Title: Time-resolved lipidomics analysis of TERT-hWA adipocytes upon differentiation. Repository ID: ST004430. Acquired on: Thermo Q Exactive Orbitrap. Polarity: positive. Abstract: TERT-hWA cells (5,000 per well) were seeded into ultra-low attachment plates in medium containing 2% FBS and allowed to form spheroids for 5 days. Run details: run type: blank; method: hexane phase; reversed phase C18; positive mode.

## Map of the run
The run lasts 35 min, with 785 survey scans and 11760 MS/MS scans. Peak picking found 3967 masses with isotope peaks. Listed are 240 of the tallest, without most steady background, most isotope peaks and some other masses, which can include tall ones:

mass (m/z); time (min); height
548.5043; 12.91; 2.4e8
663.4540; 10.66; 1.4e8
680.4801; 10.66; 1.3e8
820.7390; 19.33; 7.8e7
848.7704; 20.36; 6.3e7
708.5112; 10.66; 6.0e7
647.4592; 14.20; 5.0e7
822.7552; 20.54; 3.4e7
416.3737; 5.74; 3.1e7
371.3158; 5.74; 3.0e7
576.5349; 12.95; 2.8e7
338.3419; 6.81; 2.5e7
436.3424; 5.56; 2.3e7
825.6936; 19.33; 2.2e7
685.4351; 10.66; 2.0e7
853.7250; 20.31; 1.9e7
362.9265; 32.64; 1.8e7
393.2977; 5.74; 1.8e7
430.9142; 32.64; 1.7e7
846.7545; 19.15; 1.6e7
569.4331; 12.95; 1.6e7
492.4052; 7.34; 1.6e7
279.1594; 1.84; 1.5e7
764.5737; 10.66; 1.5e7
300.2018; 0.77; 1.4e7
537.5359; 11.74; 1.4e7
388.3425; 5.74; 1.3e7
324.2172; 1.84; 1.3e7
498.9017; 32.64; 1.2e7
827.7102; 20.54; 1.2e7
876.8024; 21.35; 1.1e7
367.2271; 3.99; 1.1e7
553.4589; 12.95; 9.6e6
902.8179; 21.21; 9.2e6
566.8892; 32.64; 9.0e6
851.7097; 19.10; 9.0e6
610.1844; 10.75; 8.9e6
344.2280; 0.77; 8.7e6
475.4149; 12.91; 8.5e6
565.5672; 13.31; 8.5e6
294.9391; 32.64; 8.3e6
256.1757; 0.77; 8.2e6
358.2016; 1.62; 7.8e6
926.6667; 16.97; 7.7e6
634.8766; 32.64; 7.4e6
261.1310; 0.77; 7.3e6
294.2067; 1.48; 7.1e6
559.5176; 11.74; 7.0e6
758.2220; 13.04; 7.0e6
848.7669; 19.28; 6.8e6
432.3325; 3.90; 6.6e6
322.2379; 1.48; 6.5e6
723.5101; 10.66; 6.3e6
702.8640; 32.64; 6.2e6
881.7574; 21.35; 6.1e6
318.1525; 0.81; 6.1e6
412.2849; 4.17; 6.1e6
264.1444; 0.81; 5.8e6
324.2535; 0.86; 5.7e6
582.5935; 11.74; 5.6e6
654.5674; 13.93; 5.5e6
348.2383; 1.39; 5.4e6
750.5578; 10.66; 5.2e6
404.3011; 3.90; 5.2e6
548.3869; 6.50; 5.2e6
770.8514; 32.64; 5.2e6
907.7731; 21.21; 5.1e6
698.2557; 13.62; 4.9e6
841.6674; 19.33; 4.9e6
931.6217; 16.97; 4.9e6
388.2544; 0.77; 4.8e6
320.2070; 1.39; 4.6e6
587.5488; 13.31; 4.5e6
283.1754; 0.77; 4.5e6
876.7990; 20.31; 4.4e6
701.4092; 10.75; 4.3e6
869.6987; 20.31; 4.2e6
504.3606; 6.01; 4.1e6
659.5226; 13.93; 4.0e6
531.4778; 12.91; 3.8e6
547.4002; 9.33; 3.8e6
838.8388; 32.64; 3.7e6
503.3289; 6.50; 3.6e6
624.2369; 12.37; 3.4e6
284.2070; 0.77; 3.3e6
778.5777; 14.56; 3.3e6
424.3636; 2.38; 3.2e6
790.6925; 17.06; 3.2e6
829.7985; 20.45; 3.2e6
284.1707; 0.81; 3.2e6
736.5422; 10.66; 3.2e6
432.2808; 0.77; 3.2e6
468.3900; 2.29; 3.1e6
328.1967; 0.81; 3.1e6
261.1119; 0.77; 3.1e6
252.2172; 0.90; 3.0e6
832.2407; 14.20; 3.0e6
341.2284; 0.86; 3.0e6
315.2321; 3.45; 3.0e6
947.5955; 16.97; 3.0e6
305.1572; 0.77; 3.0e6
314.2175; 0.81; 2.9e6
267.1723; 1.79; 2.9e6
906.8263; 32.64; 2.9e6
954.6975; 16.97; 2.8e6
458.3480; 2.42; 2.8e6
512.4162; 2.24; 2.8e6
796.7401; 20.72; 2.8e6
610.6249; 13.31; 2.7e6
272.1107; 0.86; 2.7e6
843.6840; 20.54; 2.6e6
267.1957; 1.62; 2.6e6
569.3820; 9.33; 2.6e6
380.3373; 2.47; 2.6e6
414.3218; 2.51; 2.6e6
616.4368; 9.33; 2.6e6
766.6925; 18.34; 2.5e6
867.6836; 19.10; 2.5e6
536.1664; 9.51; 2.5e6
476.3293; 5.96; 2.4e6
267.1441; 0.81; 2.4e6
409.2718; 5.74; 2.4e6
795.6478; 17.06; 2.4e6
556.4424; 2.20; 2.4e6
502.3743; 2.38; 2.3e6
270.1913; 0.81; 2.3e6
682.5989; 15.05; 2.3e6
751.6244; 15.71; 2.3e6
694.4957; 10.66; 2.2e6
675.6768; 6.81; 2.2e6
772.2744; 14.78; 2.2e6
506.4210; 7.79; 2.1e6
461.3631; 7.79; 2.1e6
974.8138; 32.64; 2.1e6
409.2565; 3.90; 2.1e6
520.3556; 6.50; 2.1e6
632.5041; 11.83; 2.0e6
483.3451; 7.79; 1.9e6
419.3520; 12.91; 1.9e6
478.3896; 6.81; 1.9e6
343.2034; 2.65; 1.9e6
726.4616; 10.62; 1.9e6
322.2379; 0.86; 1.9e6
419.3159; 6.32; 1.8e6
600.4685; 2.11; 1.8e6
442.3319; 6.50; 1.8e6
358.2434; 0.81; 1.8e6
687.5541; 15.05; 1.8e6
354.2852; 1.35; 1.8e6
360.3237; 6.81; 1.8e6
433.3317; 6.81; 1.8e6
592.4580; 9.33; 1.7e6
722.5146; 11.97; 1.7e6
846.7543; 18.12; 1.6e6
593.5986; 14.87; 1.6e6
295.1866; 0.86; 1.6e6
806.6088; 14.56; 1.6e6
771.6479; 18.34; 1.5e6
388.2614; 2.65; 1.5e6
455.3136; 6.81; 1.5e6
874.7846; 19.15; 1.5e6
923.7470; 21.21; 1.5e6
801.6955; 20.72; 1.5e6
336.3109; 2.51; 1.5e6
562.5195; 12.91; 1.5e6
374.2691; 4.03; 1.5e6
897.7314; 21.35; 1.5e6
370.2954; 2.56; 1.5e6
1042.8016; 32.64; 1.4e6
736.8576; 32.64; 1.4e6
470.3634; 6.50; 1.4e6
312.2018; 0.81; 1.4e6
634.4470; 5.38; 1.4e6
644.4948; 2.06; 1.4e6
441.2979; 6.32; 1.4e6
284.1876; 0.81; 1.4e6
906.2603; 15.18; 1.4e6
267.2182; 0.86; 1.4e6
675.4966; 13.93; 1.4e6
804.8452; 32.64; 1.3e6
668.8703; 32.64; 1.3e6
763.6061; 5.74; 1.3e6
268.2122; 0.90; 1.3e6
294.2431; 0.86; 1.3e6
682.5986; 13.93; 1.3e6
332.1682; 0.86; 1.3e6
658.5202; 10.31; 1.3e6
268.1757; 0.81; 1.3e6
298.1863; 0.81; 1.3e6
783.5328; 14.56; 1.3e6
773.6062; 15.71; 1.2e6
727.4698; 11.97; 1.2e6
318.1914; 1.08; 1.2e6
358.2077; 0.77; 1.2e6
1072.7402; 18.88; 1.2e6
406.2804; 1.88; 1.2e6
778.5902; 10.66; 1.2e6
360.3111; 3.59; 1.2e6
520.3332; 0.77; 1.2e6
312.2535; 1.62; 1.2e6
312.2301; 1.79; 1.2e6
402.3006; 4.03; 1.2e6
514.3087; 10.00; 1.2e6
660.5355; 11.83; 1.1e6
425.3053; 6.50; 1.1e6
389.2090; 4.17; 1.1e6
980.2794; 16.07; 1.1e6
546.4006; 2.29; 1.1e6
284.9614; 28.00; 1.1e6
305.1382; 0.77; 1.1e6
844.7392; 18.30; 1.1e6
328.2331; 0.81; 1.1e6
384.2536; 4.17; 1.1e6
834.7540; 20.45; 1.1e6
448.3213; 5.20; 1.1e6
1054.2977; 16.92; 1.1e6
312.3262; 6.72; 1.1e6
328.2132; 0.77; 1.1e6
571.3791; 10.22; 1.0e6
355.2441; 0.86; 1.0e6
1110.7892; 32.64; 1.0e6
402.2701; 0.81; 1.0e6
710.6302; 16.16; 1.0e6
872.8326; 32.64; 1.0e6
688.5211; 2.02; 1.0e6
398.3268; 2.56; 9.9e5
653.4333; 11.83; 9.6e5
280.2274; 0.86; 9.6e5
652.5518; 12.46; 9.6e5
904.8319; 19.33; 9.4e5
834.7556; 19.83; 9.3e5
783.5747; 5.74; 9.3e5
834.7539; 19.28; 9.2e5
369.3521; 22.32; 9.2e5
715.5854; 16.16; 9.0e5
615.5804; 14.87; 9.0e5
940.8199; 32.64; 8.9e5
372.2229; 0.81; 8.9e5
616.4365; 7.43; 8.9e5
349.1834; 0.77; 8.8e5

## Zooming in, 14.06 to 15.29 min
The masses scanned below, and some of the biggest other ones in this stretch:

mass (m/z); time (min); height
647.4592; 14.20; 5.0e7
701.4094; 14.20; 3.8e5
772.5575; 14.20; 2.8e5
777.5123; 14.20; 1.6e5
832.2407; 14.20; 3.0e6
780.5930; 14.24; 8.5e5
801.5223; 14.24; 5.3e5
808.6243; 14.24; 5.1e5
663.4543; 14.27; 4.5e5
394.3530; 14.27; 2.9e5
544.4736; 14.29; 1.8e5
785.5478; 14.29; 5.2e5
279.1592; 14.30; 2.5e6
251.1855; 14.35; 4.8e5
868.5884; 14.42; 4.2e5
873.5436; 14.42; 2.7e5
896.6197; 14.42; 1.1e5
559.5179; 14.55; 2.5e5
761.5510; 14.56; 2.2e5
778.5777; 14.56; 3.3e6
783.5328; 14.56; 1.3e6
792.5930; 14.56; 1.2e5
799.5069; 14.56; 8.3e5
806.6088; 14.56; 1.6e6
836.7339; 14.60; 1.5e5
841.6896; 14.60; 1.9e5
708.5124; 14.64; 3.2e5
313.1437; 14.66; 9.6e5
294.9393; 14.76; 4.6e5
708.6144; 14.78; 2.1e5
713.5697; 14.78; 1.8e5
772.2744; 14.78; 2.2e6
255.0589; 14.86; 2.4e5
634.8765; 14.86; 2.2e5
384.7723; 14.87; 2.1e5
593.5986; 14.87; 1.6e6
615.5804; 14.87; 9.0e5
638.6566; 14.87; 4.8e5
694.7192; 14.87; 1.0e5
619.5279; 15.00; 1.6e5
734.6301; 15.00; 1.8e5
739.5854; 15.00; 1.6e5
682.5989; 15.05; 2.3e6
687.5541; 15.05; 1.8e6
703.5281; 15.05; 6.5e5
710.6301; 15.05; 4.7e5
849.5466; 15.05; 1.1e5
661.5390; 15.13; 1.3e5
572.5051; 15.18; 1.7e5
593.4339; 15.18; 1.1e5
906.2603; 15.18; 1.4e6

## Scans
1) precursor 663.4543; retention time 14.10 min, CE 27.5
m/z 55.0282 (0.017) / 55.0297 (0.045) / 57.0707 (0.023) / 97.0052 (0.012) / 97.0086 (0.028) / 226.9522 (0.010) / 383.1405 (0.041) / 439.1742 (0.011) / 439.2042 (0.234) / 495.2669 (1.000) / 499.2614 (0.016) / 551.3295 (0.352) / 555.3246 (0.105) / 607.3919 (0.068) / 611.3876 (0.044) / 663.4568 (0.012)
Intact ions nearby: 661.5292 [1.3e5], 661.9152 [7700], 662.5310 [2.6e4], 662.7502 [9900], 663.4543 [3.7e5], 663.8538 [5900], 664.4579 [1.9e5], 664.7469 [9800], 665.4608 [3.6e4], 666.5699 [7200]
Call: Level 2: Tris(2,4-di-tert-butylphenyl)phosphate | C42H63O4P | [M+H]+ | CC(C)(C)c1ccc(OP(=O)(Oc2ccc(C(C)(C)C)cc2C(C)(C)C)Oc2ccc(C(C)(C)C)cc2C(C)(C)C)c(C(C)(C)C)c1.
Peak formulas, by exact mass:
  663.4568 precursor
  607.3919 C38H56O4P+ (C4H8 lost)
  551.3295 C34H48O4P+
  495.2669 C30H40O4P+
  439.2042 C26H32O4P+
  383.1405 C22H24O4P+

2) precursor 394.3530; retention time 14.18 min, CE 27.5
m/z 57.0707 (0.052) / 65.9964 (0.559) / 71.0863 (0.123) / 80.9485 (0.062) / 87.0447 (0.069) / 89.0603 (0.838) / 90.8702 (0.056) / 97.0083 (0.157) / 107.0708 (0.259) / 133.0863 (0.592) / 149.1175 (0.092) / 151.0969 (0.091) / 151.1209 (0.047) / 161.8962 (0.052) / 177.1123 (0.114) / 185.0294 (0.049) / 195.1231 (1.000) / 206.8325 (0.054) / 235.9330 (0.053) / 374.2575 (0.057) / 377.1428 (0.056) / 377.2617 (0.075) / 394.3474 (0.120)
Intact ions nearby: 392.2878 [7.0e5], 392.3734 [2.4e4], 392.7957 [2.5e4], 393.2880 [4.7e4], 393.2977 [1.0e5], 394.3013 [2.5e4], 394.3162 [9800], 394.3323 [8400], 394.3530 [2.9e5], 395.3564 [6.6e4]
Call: Likely formula C21H44O5 ([M+NH4]+, ion C21H48NO5+). Class: Organooxygen compounds.
Chance of each structure for C21H44O5 [M+NH4]+:
  2-[2-[2-(2-tridecoxyethoxy)ethoxy]ethoxy]ethanol, CCCCCCCCCCCCCOCCOCCOCCOCCO (0.13)
  2-[2-[2-(2-tridecan-7-yloxyethoxy)ethoxy]ethoxy]ethanol, CCCCCCC(CCCCCC)OCCOCCOCCOCCO (0.06)
  CCCCCCCCCCCC(C)OCCOCCOCCOCCO (in silico) (0.04)
  none of these (0.77)
Peak formulas, by exact mass:
  195.1231 C8H19O5+
  151.0969 C6H15O4+
  149.1175 C7H17O3+
  107.0708 C4H11O3+
  87.0447 C4H7O2+
  71.0863 C5H11+
  57.0707 C4H9+

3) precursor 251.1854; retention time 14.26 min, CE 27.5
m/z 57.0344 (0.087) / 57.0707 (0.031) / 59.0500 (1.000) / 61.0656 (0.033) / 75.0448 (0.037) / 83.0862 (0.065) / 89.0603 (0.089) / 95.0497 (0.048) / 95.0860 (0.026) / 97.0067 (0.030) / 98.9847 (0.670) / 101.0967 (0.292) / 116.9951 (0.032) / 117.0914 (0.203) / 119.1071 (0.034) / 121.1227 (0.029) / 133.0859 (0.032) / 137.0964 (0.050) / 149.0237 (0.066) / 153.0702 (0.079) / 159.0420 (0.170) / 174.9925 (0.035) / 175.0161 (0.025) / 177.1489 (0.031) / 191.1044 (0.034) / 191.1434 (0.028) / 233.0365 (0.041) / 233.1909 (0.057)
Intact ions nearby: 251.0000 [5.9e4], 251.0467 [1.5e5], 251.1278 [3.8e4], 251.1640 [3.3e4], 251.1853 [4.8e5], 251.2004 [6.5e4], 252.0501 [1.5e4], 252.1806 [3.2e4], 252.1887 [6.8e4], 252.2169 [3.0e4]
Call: Likely formula C12H26O5 ([M+H]+, ion C12H27O5+). Class: Organooxygen compounds.
Chance of each structure for C12H26O5 [M+H]+:
  Tetrapropylene glycol, CC(O)COC(C)COC(C)COC(C)CO (0.31)
  1-[2-[2-(2-hydroxypropoxy)propoxy]propoxy]propan-2-ol, CC(O)COCC(C)OCC(C)OCC(C)O (0.06)
  3-[3-[3-(3-hydroxypropoxy)propoxy]propoxy]propan-1-ol, OCCCOCCCOCCCOCCCO (0.05)
  CC(O)COC(C)COCC(C)OCC(C)O (0.03)
  none of these (0.55)
Peak formulas, by exact mass:
  137.0964 C9H13O+
  117.0914 C6H13O2+
  101.0967 C6H13O+
  95.0497 C6H7O+
  89.0603 C4H9O2+
  83.0862 C6H11+
  59.0500 C3H7O+
  57.0344 C3H5O+

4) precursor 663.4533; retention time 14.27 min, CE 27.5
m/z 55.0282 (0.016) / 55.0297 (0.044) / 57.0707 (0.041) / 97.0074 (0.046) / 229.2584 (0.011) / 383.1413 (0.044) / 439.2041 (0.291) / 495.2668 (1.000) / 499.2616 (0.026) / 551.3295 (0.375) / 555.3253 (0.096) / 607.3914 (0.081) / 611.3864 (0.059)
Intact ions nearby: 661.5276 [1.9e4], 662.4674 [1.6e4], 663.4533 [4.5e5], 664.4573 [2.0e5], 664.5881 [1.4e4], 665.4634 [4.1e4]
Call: Tris(2,4-di-tert-butylphenyl)phosphate, C42H63O4P, [M+H]+, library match (level 2). SMILES CC(C)(C)c1ccc(OP(=O)(Oc2ccc(C(C)(C)C)cc2C(C)(C)C)Oc2ccc(C(C)(C)C)cc2C(C)(C)C)c(C(C)(C)C)c1. Class: Organic acids and derivatives > Organic phosphoric acids and derivatives.
Peak formulas, by exact mass:
  607.3914 C38H56O4P+ (C4H8 lost)
  551.3295 C34H48O4P+
  495.2668 C30H40O4P+
  439.2041 C26H32O4P+
  383.1413 C22H24O4P+

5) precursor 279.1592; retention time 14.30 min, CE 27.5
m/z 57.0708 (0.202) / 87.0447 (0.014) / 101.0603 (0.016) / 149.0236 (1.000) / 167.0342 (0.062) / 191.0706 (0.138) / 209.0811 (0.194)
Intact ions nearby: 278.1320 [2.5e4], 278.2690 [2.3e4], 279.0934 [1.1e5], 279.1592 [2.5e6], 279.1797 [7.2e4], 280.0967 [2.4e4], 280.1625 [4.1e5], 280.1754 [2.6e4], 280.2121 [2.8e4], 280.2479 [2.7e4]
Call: Likely formula C16H22O4 ([M+H]+, ion C16H23O4+). Class: Benzene and substituted derivatives.
Chance of each structure for C16H22O4 [M+H]+:
  2-O-pentan-2-yl 1-O-propyl benzene-1,2-dicarboxylate, CCCOC(=O)c1ccccc1C(=O)OC(C)CCC (0.06)
  Dibutyl phthalate, CCCCOC(=O)c1ccccc1C(=O)OCCCC (0.04)
  Diisobutyl phthalate, CC(C)COC(=O)c1ccccc1C(=O)OCC(C)C (0.03)
  none of these (0.87)
Peak formulas, by exact mass:
  209.0811 C11H13O4+ (C5H10 lost)
  191.0706 C11H11O3+ (C5H12O lost)
  167.0342 C8H7O4+
  149.0236 C8H5O3+
  57.0708 C4H9+

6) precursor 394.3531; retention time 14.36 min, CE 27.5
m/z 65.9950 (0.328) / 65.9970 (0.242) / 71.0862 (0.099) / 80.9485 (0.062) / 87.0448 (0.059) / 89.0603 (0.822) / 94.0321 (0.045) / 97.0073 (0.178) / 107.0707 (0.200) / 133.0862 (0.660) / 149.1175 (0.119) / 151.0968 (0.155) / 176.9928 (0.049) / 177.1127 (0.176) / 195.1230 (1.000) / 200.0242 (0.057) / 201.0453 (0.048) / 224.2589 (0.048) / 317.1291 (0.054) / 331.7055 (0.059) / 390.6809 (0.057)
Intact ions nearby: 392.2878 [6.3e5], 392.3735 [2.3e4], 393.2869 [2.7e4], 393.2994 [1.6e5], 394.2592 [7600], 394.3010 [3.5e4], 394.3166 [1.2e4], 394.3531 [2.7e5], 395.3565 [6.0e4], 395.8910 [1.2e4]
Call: Likely formula C21H44O5 ([M+NH4]+, ion C21H48NO5+). Class: Organooxygen compounds.
Chance of each structure for C21H44O5 [M+NH4]+:
  2-[2-[2-(2-tridecoxyethoxy)ethoxy]ethoxy]ethanol, CCCCCCCCCCCCCOCCOCCOCCOCCO (0.13)
  2-[2-[2-(2-tridecan-7-yloxyethoxy)ethoxy]ethoxy]ethanol, CCCCCCC(CCCCCC)OCCOCCOCCOCCO (0.06)
  CCCCCCCCCCCC(C)OCCOCCOCCOCCO (in silico) (0.04)
  none of these (0.77)
Peak formulas, by exact mass:
  195.1230 C8H19O5+
  151.0968 C6H15O4+
  149.1175 C7H17O3+
  107.0707 C4H11O3+
  87.0448 C4H7O2+
  71.0862 C5H11+

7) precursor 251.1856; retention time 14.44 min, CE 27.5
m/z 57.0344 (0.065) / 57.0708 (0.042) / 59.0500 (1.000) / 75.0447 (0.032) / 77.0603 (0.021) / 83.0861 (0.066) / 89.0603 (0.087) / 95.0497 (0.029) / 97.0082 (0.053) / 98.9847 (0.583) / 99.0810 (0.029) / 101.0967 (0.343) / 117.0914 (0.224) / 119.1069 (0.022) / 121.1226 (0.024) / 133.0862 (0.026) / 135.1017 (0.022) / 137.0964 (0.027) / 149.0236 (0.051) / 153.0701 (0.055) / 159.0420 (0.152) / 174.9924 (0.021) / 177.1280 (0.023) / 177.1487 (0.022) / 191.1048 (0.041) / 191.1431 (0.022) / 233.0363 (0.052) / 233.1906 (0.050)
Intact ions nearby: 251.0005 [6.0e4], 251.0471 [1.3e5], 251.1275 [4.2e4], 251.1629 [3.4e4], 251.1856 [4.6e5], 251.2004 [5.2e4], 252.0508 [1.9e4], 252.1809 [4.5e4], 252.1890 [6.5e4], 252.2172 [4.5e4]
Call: Likely formula C12H26O5 ([M+H]+, ion C12H27O5+). Class: Organooxygen compounds.
Chance of each structure for C12H26O5 [M+H]+:
  Tetrapropylene glycol, CC(O)COC(C)COC(C)COC(C)CO (0.31)
  1-[2-[2-(2-hydroxypropoxy)propoxy]propoxy]propan-2-ol, CC(O)COCC(C)OCC(C)OCC(C)O (0.06)
  3-[3-[3-(3-hydroxypropoxy)propoxy]propoxy]propan-1-ol, OCCCOCCCOCCCOCCCO (0.05)
  CC(O)COC(C)COCC(C)OCC(C)O (0.03)
  none of these (0.55)
Peak formulas, by exact mass:
  117.0914 C6H13O2+
  101.0967 C6H13O+
  89.0603 C4H9O2+
  83.0861 C6H11+
  59.0500 C3H7O+
  57.0708 C4H9+
  57.0344 C3H5O+

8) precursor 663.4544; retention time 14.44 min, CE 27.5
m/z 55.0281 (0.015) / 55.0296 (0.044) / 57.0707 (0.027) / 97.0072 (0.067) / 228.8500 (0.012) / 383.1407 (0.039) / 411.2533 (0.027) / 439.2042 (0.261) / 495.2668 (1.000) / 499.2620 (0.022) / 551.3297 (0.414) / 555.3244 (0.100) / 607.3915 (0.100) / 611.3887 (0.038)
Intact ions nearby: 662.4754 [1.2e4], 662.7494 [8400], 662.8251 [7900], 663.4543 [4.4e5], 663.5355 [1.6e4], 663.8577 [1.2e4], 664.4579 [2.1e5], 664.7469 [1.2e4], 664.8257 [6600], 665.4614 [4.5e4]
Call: Tris(2,4-di-tert-butylphenyl)phosphate, C42H63O4P, [M+H]+, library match (level 2). SMILES c1c(C(C)(C)C)ccc(OP(=O)(Oc2ccc(C(C)(C)C)cc2C(C)(C)C)Oc2ccc(C(C)(C)C)cc2C(C)(C)C)c1C(C)(C)C.
Peak formulas, by exact mass:
  607.3915 C38H56O4P+ (C4H8 lost)
  551.3297 C34H48O4P+
  495.2668 C30H40O4P+
  439.2042 C26H32O4P+
  383.1407 C22H24O4P+

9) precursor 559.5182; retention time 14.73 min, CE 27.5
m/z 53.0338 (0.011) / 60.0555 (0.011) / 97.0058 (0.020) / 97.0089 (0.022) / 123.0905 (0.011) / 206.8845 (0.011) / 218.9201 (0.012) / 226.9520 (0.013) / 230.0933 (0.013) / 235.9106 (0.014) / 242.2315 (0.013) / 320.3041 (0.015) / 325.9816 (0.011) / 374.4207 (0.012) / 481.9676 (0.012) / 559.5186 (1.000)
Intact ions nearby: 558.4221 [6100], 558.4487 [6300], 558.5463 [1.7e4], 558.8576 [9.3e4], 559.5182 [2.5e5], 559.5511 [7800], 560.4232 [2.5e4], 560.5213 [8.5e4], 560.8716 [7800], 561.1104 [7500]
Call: The ion is C34H68N2NaO2+. Another ion of the same compound would help confirm this.

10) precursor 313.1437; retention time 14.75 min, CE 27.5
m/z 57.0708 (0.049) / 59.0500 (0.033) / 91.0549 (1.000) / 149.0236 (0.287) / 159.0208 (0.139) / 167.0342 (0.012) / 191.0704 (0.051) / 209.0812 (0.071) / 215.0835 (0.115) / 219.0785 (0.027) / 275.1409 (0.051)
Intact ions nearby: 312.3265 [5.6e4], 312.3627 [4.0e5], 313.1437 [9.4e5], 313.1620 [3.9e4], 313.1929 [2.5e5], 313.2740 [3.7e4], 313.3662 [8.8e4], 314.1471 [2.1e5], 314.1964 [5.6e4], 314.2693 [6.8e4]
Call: Likely Benzyl butyl phthalate, CCCCOC(=O)c1ccccc1C(=O)OCc1ccccc1 or a close isomer (C19H20O4, [M+H]+). Class: Benzene and substituted derivatives.
Peak formulas, by exact mass:
  209.0812 C11H13O4+
  191.0704 C11H11O3+
  149.0236 C8H5O3+
  91.0549 C7H7+
  57.0708 C4H9+

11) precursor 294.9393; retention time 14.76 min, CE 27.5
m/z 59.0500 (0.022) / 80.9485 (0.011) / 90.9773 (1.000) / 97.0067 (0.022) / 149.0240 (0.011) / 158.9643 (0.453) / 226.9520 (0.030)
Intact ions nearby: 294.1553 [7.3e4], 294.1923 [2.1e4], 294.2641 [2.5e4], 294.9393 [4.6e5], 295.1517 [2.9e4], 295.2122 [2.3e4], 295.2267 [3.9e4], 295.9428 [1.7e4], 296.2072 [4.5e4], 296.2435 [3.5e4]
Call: Likely salt cluster ion.

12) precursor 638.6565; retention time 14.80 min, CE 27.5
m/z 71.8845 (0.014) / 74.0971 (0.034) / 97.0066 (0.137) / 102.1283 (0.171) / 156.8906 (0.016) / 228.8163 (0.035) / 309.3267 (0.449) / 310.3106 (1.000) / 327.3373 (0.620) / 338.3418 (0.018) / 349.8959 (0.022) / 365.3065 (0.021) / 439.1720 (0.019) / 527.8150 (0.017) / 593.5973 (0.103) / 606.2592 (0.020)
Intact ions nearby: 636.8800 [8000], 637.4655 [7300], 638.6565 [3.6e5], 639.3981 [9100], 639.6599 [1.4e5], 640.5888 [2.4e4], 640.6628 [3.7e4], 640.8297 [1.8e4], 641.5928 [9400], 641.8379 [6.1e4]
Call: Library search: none. Tentative formulas, best first: C40H84N3O2+, score 0.63. Under C40H84N3O2+: assigned product ions: 327.3373 C20H43N2O+, 310.3106 C20H40NO+, 309.3267 C20H41N2+, 102.1283 C6H16N+.

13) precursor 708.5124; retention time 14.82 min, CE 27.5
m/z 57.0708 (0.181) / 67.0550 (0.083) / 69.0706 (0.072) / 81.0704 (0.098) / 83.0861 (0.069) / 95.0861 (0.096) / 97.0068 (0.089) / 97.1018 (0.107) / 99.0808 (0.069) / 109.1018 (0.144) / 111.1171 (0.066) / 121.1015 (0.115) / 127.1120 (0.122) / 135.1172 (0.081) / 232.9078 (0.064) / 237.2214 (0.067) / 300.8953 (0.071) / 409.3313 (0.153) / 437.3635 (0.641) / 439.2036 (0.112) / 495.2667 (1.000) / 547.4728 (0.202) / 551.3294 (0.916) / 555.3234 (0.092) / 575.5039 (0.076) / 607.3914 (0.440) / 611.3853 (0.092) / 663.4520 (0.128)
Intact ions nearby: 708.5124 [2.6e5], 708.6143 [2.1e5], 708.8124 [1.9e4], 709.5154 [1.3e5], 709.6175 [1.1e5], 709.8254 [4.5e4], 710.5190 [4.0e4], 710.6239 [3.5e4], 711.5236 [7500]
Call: Ion formula probably C49H67NNaO+.
Peak formulas, by exact mass:
  607.3914 C43H52NaO+
  551.3294 C39H44NaO+
  495.2667 C35H36NaO+
  439.2036 C31H28NaO+
  437.3635 C28H48NNaO+•
  409.3313 C26H44NNaO+•
  237.2214 C16H29O+
  135.1172 C10H15+
  127.1120 C8H15O+
  121.1015 C9H13+
  111.1171 C8H15+
  109.1018 C8H13+
  99.0808 C6H11O+
  97.1018 C7H13+
  95.0861 C7H11+
  83.0861 C6H11+
  81.0704 C6H9+
  69.0706 C5H9+
  67.0550 C5H7+
  57.0708 C4H9+

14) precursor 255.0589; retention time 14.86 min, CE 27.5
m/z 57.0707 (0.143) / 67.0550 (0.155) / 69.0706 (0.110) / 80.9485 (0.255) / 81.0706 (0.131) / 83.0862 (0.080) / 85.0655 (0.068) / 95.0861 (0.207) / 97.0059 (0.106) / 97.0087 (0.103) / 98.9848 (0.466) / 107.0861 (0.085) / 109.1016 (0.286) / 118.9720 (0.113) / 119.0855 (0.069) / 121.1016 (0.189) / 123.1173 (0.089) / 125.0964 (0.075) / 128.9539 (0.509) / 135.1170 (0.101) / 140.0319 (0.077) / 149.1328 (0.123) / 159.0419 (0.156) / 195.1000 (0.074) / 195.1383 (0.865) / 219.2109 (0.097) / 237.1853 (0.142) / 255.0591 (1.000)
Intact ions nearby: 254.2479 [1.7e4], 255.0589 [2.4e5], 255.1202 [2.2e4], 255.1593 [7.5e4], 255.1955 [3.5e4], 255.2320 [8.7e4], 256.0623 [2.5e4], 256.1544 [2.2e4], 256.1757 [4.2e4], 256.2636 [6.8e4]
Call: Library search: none. No confident formula. The spectrum may be mixed.

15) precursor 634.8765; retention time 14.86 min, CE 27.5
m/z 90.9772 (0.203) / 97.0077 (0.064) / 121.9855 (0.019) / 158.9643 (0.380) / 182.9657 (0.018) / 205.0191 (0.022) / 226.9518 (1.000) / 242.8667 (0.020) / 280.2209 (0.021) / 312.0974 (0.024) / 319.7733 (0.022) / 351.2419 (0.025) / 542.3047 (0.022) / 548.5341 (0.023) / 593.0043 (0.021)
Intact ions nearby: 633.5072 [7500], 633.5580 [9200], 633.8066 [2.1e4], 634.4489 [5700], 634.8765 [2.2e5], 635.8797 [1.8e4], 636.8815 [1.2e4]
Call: Likely salt cluster ion.

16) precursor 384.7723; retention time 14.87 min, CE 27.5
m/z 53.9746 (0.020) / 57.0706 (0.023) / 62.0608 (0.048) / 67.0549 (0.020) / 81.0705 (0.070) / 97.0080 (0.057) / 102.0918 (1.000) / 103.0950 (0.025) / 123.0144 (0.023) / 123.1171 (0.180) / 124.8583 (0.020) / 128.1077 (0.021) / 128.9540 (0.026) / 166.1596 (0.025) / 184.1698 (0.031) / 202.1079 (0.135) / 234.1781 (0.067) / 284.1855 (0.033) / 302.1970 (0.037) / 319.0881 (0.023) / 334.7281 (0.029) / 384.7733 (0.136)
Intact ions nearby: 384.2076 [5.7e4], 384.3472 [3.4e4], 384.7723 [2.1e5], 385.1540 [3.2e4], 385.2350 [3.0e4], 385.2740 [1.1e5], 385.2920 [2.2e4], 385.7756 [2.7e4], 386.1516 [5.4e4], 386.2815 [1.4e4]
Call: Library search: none. No confident formula. Low-mass fragments fit 123.1171 C9H15+, 102.0918 C5H12NO+, 81.0705 C6H9+.

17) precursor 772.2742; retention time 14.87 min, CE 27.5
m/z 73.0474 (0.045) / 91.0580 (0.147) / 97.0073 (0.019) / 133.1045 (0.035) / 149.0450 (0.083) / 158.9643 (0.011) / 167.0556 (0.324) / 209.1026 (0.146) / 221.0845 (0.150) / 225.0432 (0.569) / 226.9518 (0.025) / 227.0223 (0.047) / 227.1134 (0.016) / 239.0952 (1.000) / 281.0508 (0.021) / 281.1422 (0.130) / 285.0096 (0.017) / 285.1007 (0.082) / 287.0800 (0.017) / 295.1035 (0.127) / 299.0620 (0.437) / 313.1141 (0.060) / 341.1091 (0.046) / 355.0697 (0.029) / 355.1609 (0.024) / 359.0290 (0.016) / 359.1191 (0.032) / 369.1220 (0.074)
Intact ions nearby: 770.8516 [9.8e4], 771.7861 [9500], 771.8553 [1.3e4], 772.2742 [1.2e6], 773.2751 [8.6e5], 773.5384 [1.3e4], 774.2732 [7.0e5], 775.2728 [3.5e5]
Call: Likely siloxane background ion.

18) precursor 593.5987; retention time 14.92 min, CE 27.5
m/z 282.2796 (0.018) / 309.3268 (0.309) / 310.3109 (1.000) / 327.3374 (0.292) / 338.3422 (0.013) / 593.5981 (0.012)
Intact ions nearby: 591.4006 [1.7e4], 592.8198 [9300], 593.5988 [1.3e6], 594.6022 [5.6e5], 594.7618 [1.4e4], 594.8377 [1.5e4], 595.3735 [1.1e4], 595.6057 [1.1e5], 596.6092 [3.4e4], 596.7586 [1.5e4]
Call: The ion is C38H77N2O2+. Class: Fatty Acyls.
Peak formulas, by exact mass:
  593.5981 precursor
  327.3374 C20H43N2O+
  310.3109 C20H40NO+
  309.3268 C20H41N2+

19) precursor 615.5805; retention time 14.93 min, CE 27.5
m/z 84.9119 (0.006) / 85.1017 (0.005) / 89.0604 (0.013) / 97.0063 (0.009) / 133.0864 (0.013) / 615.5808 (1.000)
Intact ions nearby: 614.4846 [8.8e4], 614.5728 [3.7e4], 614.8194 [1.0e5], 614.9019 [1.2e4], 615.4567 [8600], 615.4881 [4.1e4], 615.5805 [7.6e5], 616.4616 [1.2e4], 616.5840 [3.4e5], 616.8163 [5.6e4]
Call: Likely CCCCCCCCCCCCCCCCCC(=O)NCCNC(=O)CCCCCCCCCCCCCCCCC or a close isomer (C38H76N2O2, [M+Na]+). Another ion of the same compound would help confirm this.
Peak formulas, by exact mass:
  615.5808 precursor
  85.1017 C6H13+

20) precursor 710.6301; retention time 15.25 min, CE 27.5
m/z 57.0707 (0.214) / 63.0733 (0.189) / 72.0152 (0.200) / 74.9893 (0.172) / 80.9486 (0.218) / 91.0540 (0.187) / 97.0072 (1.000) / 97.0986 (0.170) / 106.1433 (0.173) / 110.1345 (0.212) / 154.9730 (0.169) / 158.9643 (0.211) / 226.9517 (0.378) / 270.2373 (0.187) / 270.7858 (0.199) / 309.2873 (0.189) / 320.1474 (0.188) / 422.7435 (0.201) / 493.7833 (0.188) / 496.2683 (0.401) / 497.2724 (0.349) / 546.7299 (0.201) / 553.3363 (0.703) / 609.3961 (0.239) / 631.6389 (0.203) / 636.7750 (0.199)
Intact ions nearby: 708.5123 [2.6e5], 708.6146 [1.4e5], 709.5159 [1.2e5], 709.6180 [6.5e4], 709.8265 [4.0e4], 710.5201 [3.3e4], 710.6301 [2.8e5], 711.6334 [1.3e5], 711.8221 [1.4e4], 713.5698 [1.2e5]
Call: Ion formula probably C43H84NO6+. This scan alone may not settle the call. Some main peaks are unassigned, so the spectrum may be mixed.

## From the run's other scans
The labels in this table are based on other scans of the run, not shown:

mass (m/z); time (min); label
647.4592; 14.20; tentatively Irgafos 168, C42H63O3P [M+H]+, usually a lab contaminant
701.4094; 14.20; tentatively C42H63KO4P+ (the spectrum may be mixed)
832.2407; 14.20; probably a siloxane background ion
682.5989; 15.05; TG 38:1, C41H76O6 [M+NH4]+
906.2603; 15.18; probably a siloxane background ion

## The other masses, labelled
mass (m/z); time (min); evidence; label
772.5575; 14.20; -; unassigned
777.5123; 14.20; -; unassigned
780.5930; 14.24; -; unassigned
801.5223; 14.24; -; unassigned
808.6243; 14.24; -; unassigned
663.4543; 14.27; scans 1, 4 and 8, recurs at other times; putatively Tris(2,4-di-tert-butylphenyl)phosphate, C42H63O4P [M+H]+, usually a lab contaminant (perhaps background, or a peak's tail)
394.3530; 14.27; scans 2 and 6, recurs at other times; probably C21H44O5 [M+NH4]+ (perhaps background, or a peak's tail)
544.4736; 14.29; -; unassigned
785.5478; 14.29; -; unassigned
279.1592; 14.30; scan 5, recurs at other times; probably C16H22O4 [M+H]+ (perhaps background, or a peak's tail)
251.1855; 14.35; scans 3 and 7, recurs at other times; probably C12H26O5 [M+H]+ (perhaps background, or a peak's tail)
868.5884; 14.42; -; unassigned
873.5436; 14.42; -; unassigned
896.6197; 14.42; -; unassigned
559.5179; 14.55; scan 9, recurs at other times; probably C34H68N2NaO2+ (perhaps background, or a peak's tail)
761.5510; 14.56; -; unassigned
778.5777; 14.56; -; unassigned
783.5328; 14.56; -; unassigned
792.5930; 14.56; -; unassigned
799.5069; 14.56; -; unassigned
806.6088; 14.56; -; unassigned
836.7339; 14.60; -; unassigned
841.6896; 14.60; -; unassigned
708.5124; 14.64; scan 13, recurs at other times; tentatively C49H67NNaO+ (perhaps background, or a peak's tail)
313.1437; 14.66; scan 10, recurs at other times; likely Benzyl butyl phthalate or an isomer, C19H20O4 [M+H]+, usually a lab contaminant (perhaps background, or a peak's tail)
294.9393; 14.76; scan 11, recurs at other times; probably a salt cluster ion (perhaps background, or a peak's tail)
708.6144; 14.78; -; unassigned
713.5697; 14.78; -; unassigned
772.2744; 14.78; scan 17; probably a siloxane background ion
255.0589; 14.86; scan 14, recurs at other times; unassigned (perhaps background, or a peak's tail)
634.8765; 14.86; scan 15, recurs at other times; probably a salt cluster ion (perhaps background, or a peak's tail)
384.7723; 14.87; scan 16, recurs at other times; unassigned (perhaps background, or a peak's tail)
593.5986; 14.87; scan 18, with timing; probably [M+H]+ of the molecule that gives 615.5804 (C38H76N2O2), usually a lab contaminant
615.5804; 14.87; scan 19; likely CCCCCCCCCCCCCCCCCC(=O)NCCNC(=O)CCCCCCCCCCCCCCCCC or an isomer, C38H76N2O2 [M+Na]+, usually a lab contaminant
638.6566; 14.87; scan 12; unassigned
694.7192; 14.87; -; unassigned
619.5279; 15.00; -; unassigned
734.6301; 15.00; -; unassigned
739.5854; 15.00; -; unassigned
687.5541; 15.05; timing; probably [M+Na]+ of the molecule that gives 682.5989 (TG 38:1)
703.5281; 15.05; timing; probably [M+K]+ of the molecule that gives 682.5989 (TG 38:1)
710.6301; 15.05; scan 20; tentatively C43H84NO6+ (the spectrum may be mixed)
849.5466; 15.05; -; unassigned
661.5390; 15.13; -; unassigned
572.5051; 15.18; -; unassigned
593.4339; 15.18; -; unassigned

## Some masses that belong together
- At 14.87 min, 2 masses probably come from one molecule, likely CCCCCCCCCCCCCCCCCC(=O)NCCNC(=O)CCCCCCCCCCCCCCCCC or an isomer (C38H76N2O2), usually a lab contaminant: 615.5804 [M+Na]+ and 593.5986 [M+H]+.
- At 15.05 min, 3 masses probably come from one molecule, TG 38:1 (C41H76O6): 682.5989 [M+NH4]+, 687.5541 [M+Na]+ and 703.5281 [M+K]+.